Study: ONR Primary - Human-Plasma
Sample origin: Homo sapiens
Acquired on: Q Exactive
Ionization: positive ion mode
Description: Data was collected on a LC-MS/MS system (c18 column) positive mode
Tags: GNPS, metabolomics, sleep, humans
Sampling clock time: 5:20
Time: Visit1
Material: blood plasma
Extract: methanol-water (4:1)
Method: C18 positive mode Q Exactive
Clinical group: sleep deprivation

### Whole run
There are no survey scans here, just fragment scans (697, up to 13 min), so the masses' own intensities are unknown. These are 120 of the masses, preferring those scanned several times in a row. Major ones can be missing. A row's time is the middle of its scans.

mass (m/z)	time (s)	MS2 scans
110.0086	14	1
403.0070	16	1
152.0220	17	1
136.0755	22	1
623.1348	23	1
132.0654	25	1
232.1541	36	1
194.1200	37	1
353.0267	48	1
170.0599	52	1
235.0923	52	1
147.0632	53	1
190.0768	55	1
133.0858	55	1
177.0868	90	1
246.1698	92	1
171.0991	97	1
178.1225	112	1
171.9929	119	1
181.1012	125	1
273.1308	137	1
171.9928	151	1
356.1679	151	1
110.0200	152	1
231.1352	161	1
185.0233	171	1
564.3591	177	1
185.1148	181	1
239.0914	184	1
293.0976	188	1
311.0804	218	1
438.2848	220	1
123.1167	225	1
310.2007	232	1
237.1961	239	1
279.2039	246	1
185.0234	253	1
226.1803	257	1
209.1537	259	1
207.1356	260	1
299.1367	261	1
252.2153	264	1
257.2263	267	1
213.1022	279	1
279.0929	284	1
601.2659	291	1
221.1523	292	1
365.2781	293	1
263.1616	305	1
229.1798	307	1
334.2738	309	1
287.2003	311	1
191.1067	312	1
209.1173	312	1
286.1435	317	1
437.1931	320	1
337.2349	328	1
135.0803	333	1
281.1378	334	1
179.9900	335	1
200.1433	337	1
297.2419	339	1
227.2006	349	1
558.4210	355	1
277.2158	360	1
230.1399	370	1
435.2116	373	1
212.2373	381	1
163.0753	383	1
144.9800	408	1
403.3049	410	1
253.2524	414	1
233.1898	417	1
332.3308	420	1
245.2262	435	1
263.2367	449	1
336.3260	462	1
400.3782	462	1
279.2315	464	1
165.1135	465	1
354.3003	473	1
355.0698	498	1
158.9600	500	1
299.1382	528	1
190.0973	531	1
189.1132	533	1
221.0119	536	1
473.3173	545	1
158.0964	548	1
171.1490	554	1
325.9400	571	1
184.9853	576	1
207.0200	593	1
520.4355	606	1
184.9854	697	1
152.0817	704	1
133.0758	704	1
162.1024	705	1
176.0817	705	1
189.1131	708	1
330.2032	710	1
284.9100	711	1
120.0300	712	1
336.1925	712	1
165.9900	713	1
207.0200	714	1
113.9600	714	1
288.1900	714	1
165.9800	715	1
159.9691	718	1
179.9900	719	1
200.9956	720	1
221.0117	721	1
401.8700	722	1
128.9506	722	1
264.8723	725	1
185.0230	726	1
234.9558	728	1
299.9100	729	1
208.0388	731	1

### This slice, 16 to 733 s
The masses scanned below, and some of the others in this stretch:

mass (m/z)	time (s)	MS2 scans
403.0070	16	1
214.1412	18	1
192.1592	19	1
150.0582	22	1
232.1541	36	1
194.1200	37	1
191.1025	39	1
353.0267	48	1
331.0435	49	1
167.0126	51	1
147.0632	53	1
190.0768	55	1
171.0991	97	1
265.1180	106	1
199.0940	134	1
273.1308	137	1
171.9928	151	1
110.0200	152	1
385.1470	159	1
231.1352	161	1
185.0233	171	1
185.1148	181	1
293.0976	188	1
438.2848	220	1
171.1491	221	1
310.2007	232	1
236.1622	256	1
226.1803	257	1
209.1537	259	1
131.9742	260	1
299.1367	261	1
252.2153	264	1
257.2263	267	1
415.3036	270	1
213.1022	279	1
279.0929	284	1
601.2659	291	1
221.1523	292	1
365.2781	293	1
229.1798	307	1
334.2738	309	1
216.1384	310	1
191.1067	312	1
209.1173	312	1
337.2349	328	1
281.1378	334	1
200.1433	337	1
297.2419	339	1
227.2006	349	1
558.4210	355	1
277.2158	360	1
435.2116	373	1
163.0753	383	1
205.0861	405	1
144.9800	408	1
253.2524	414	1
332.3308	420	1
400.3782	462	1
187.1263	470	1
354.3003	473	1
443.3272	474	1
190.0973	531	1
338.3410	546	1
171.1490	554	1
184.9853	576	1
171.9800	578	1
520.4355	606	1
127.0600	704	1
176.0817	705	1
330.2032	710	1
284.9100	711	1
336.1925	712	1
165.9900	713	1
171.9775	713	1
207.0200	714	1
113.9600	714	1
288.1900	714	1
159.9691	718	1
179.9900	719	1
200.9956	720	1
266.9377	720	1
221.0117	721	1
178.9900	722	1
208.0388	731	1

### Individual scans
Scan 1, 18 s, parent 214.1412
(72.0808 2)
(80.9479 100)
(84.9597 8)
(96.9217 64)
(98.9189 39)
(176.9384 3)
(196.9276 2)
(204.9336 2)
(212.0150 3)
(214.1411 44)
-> The ion is C9H21NNaO3+. Another ion of the same compound would help confirm this. Some main peaks are unassigned, so the spectrum may be mixed.

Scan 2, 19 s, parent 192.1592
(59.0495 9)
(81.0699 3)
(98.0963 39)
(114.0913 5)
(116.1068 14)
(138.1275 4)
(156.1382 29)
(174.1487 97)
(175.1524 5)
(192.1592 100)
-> Level 2: Triisopropanolamine | C9H21NO3 | [M+H]+ | CC(O)CN(CC(C)O)CC(C)O.
Peak formulas, by exact mass: 192.1592: precursor; 174.1487: C9H20NO2+ (H2O lost); 156.1382: C9H18NO+ (2 H2O lost); 138.1275: C9H16N+ (3 H2O lost); 116.1068: C6H14NO+ (C3H8O2 lost); 114.0913: C6H12NO+; 98.0963: C6H12N+; 81.0699: C6H9+; 59.0495: C3H7O+ (C6H15NO2 lost)

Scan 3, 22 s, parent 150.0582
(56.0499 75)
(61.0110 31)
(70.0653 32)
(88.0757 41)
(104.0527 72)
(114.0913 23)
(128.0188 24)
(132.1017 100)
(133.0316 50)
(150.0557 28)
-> The ion is C5H12NO2S+. Confidence 1.00.
Peak formulas, by exact mass: 133.0316: C5H9O2S+ (NH3 lost); 104.0527: C4H10NS+ (CH2O2 lost); 88.0757: C4H10NO+ (CH2OS lost); 70.0653: C4H8N+ (CH4O2S lost); 61.0110: C2H5S+ (C3H7NO2 lost); 56.0499: C3H6N+ (C2H6O2S lost)

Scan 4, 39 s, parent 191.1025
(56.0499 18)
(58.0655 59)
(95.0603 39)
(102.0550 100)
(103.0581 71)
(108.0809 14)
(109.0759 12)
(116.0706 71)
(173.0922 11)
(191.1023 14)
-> C7H15N2O4+; most likely C7H14N2O4 as [M+H]+. No structure assigned. Confidence 0.85. Class: Carboxylic acids and derivatives.
Peak formulas, by exact mass: 191.1023: precursor; 173.0922: C7H13N2O3+ (H2O lost); 116.0706: C5H10NO2+ (C2H5NO2 lost); 109.0759: C6H9N2+; 102.0550: C4H8NO2+ (C3H7NO2 lost); 95.0603: C5H7N2+; 58.0655: C3H8N+ (C4H7NO4 lost); 56.0499: C3H6N+ (C4H9NO4 lost)

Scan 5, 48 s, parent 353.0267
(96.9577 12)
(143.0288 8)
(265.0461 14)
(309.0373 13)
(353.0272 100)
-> Best ion formula, uncertain: C16H10NaO8+. Confidence 0.65.
Peak formulas, by exact mass: 353.0272: precursor; 309.0373: C15H10NaO6+ (CO2 lost); 265.0461: C14H10NaO4+ (C2O4 lost)

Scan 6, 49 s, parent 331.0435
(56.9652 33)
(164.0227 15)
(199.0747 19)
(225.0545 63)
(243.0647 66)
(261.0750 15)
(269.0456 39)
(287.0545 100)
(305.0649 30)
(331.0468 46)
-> Mass differences fit CO2 to 287.0545. Ranked ion formulas (unconfirmed): C16H11O8+, score 0.27. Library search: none.

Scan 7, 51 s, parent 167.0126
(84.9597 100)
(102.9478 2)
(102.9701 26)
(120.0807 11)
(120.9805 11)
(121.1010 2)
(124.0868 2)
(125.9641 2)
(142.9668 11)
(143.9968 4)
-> Reads as calcium adduct ion (CaC5H7N2O2+). Confidence 0.86.

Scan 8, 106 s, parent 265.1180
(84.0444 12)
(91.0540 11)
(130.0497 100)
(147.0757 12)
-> [M+H]+ of C13H16N2O4; probably Phenylacetylglutamine, NC(=O)CCC(NC(=O)Cc1ccccc1)C(=O)O or a near isomer. Confidence 0.81. Class: Carboxylic acids and derivatives.
Possible structures for C13H16N2O4 [M+H]+ (probability): Phenylacetylglutamine, NC(=O)CCC(NC(=O)Cc1ccccc1)C(=O)O: 0.44; other: 0.56
Peak formulas, by exact mass: 147.0757: C5H11N2O3+ (C8H6O lost); 130.0497: C5H8NO3+ (C8H9NO lost); 91.0540: C7H7+ (C6H10N2O4 lost); 84.0444: C4H6NO+ (C9H11NO3 lost)

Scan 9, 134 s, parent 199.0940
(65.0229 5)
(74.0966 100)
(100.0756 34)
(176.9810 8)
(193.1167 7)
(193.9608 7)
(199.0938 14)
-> Formula: undetermined. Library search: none.

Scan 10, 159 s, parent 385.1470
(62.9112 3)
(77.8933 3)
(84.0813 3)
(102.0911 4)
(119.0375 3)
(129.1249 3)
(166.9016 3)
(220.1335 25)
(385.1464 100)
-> By mass alone: 102.0911 C5H12NO+, 84.0813 C5H10N+. Formula: undetermined. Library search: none.

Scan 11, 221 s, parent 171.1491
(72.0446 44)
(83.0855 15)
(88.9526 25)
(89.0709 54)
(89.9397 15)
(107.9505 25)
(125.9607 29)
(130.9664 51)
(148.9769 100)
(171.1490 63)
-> Best ion formula, uncertain: C9H19N2O+. Some main peaks are unassigned, so the spectrum may be mixed.

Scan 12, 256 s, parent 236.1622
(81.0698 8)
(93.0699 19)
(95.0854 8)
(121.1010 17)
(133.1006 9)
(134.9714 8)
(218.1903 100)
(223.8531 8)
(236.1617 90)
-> By mass alone: 133.1006 C10H13+, 95.0854 C7H11+, 81.0698 C6H9+. Formula: undetermined. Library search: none.

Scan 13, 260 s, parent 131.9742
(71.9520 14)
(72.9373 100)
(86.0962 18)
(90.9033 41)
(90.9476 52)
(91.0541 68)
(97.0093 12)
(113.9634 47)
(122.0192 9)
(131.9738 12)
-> Likely inorganic or metal-containing ion. Confidence 0.80.

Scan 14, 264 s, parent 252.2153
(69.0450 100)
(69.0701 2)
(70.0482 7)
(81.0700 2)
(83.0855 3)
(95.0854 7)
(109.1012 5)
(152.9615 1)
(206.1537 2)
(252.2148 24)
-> Formula: undetermined. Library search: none.

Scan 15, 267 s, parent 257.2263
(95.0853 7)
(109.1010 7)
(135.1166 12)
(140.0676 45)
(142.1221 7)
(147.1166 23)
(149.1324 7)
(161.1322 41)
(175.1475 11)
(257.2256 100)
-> The ion is C19H29+. Confidence 1.00.
Peak formulas, by exact mass: 257.2256: precursor; 175.1475: C13H19+ (C6H10 lost); 161.1322: C12H17+ (C7H12 lost); 149.1324: C11H17+ (C8H12 lost); 147.1166: C11H15+ (C8H14 lost); 135.1166: C10H15+ (C9H14 lost); 109.1010: C8H13+ (C11H16 lost); 95.0853: C7H11+ (C12H18 lost)

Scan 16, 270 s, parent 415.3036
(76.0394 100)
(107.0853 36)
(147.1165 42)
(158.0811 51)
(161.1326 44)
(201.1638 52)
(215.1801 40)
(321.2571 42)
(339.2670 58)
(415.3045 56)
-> By mass alone: 161.1326 C12H17+, 158.0811 C7H12NO3+, 147.1165 C11H15+, 107.0853 C8H11+, 76.0394 C2H6NO2+. Formula: undetermined. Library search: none.

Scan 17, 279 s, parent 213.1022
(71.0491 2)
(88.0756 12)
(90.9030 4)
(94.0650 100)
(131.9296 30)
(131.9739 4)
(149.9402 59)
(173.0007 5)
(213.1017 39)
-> C13H12N2O, seen as [M+H]+; assigned to 1,3-Diphenylurea, O=C(Nc1ccccc1)Nc1ccccc1.

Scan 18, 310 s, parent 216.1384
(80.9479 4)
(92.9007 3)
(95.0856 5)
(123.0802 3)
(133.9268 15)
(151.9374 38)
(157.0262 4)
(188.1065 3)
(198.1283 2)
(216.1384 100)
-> Likely inorganic or metal-containing ion. Confidence 0.80.

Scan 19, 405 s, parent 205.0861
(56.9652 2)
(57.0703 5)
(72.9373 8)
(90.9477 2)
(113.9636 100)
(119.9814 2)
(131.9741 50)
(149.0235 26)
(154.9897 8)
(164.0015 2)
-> The ion is C12H13O3+. This scan alone may not settle the call. Some main peaks are unassigned, so the spectrum may be mixed.

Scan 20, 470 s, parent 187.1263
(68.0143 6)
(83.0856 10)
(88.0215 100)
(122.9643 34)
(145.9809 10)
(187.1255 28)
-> Tentatively 3-cyclohexyl-1,1-dimethylthiourea, CN(C)C(=S)NC1CCCCC1 (C9H18N2S, [M+H]+). Confidence 0.62.
Possible structures for C9H18N2S [M+H]+ (probability): 3-cyclohexyl-1,1-dimethylthiourea, CN(C)C(=S)NC1CCCCC1: 0.62; other: 0.38
Peak formulas, by exact mass: 187.1255: precursor; 88.0215: C3H6NS+ (C6H13N lost); 83.0856: C6H11+ (C3H8N2S lost)

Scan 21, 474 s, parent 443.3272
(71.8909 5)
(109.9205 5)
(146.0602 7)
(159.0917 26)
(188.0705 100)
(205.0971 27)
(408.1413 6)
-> [M+H]+ of C27H42N2O3; a weak lead is C16:0 N-Acyl Tryptophan, CCCCCCCCCCCCCCCC(=O)NC(Cc1c[nH]c2ccccc12)C(=O)O or something close to it. Confidence 0.67. Class: Carboxylic acids and derivatives.
Peak formulas, by exact mass: 205.0971: C11H13N2O2+; 188.0705: C11H10NO2+; 159.0917: C10H11N2+; 146.0602: C9H8NO+

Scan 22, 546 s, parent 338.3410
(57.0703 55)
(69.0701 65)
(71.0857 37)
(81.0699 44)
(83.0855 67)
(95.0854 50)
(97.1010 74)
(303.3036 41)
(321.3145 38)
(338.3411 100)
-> C22H44NO+; most likely C22H43NO as [M+H]+. No structure assigned. Confidence 0.95. Class: Fatty Acyls.
Peak formulas, by exact mass: 338.3411: precursor; 321.3145: C22H41O+ (NH3 lost); 303.3036: C22H39+ (H2O + NH3 lost); 97.1010: C7H13+; 95.0854: C7H11+; 83.0855: C6H11+; 81.0699: C6H9+; 71.0857: C5H11+; 69.0701: C5H9+; 57.0703: C4H9+

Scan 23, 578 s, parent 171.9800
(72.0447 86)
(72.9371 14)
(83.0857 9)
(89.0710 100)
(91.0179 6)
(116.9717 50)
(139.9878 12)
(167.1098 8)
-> Formula: undetermined. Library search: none.

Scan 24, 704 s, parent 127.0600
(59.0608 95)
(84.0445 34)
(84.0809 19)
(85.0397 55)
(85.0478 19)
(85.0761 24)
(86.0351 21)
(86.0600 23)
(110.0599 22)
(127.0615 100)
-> C4H7N4O+; most likely C4H6N4O as [M+H]+. No structure assigned. Confidence 0.87.
Peak formulas, by exact mass: 127.0615: precursor; 85.0397: C3H5N2O+ (CH2N2 lost); 59.0608: C2H7N2+ (C2N2O lost)

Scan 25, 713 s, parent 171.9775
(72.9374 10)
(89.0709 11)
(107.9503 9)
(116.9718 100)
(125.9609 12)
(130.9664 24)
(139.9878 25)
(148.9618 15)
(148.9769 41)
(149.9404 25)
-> Likely inorganic or metal-containing ion. Confidence 0.80.

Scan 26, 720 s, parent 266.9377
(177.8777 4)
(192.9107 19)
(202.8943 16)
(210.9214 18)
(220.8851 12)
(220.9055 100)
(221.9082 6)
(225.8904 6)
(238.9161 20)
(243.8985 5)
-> Likely inorganic or metal-containing ion. Confidence 0.80.

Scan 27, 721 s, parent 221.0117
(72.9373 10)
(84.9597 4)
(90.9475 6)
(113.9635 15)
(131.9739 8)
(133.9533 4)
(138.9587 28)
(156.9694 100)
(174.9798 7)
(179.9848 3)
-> Likely inorganic or metal-containing ion. Confidence 0.80.

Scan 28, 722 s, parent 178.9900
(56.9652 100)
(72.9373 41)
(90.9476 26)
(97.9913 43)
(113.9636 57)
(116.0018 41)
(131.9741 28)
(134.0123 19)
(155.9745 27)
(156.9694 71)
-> Likely inorganic or metal-containing ion. Confidence 0.80.

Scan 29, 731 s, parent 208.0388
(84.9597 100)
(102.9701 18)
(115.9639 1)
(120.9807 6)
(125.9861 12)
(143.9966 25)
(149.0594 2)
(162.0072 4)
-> Reads as calcium adduct ion (CaC7H10N3O2+). Confidence 0.80.

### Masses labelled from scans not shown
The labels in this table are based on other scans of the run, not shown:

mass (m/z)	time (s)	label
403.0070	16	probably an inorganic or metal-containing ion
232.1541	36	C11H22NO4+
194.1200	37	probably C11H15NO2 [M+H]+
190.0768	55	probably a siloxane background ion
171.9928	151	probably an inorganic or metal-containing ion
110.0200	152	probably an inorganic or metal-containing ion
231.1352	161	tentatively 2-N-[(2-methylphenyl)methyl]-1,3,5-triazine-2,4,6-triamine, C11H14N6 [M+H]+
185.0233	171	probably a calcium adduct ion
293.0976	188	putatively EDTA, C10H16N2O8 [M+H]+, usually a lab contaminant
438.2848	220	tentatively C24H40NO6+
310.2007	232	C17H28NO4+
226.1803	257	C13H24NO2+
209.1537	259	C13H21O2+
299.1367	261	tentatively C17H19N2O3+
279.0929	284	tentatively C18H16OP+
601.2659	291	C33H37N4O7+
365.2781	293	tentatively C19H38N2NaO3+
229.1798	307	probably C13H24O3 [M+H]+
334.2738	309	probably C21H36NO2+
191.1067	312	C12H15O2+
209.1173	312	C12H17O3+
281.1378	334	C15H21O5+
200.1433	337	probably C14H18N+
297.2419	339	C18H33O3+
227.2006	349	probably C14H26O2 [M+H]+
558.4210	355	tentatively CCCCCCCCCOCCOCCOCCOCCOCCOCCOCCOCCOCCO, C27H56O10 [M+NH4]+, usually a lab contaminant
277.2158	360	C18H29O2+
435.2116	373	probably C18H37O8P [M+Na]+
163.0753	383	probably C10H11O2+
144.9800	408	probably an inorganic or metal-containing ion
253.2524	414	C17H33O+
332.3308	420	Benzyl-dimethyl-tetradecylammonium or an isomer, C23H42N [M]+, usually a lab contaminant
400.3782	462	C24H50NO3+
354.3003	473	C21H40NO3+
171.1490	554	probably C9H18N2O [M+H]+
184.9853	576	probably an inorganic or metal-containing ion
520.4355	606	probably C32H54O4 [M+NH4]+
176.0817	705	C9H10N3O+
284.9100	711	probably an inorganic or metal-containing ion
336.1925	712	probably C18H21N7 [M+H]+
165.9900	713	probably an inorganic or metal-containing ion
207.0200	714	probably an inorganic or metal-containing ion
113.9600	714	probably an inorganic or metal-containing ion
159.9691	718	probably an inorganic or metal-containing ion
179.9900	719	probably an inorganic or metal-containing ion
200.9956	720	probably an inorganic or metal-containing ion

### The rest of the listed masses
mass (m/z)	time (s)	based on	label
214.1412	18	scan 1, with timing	probably [M+Na]+ of the molecule that gives 192.1592 (putatively Triisopropanolamine), usually a lab contaminant
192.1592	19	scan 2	putatively Triisopropanolamine, C9H21NO3 [M+H]+, usually a lab contaminant
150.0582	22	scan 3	C5H12NO2S+
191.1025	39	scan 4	probably C7H14N2O4 [M+H]+
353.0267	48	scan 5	tentatively C16H10NaO8+
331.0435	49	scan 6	unknown
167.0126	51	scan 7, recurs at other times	probably a calcium adduct ion (perhaps background, or a peak's tail)
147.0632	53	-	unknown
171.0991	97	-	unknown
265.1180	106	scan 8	likely Phenylacetylglutamine or an isomer, C13H16N2O4 [M+H]+
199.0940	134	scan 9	unknown
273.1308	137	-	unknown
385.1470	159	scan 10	unknown
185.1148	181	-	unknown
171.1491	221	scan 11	tentatively C9H19N2O+ (the spectrum may be mixed)
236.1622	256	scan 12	unknown
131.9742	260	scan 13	probably an inorganic or metal-containing ion
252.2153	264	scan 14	unknown
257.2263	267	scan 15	C19H29+
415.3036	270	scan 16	unknown
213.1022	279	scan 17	likely 1,3-Diphenylurea, C13H12N2O [M+H]+, usually a lab contaminant
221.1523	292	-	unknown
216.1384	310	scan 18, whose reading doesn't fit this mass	unknown
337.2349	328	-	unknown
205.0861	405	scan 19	probably C12H13O3+ (the spectrum may be mixed)
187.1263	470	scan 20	tentatively 3-cyclohexyl-1,1-dimethylthiourea, C9H18N2S [M+H]+
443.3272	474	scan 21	tentatively C16:0 N-Acyl Tryptophan or an isomer, C27H42N2O3 [M+H]+
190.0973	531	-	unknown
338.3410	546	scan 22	probably C22H43NO [M+H]+
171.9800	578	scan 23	unknown
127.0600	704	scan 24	probably C4H6N4O [M+H]+
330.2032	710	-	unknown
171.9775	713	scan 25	probably an inorganic or metal-containing ion
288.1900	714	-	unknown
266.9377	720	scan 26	probably an inorganic or metal-containing ion
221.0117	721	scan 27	probably an inorganic or metal-containing ion
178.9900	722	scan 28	probably an inorganic or metal-containing ion
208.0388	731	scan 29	probably a calcium adduct ion

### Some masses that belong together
- At 19 s, 2 masses probably come from one molecule, putatively Triisopropanolamine (C9H21NO3), usually a lab contaminant: 192.1592 [M+H]+ and 214.1412 [M+Na]+.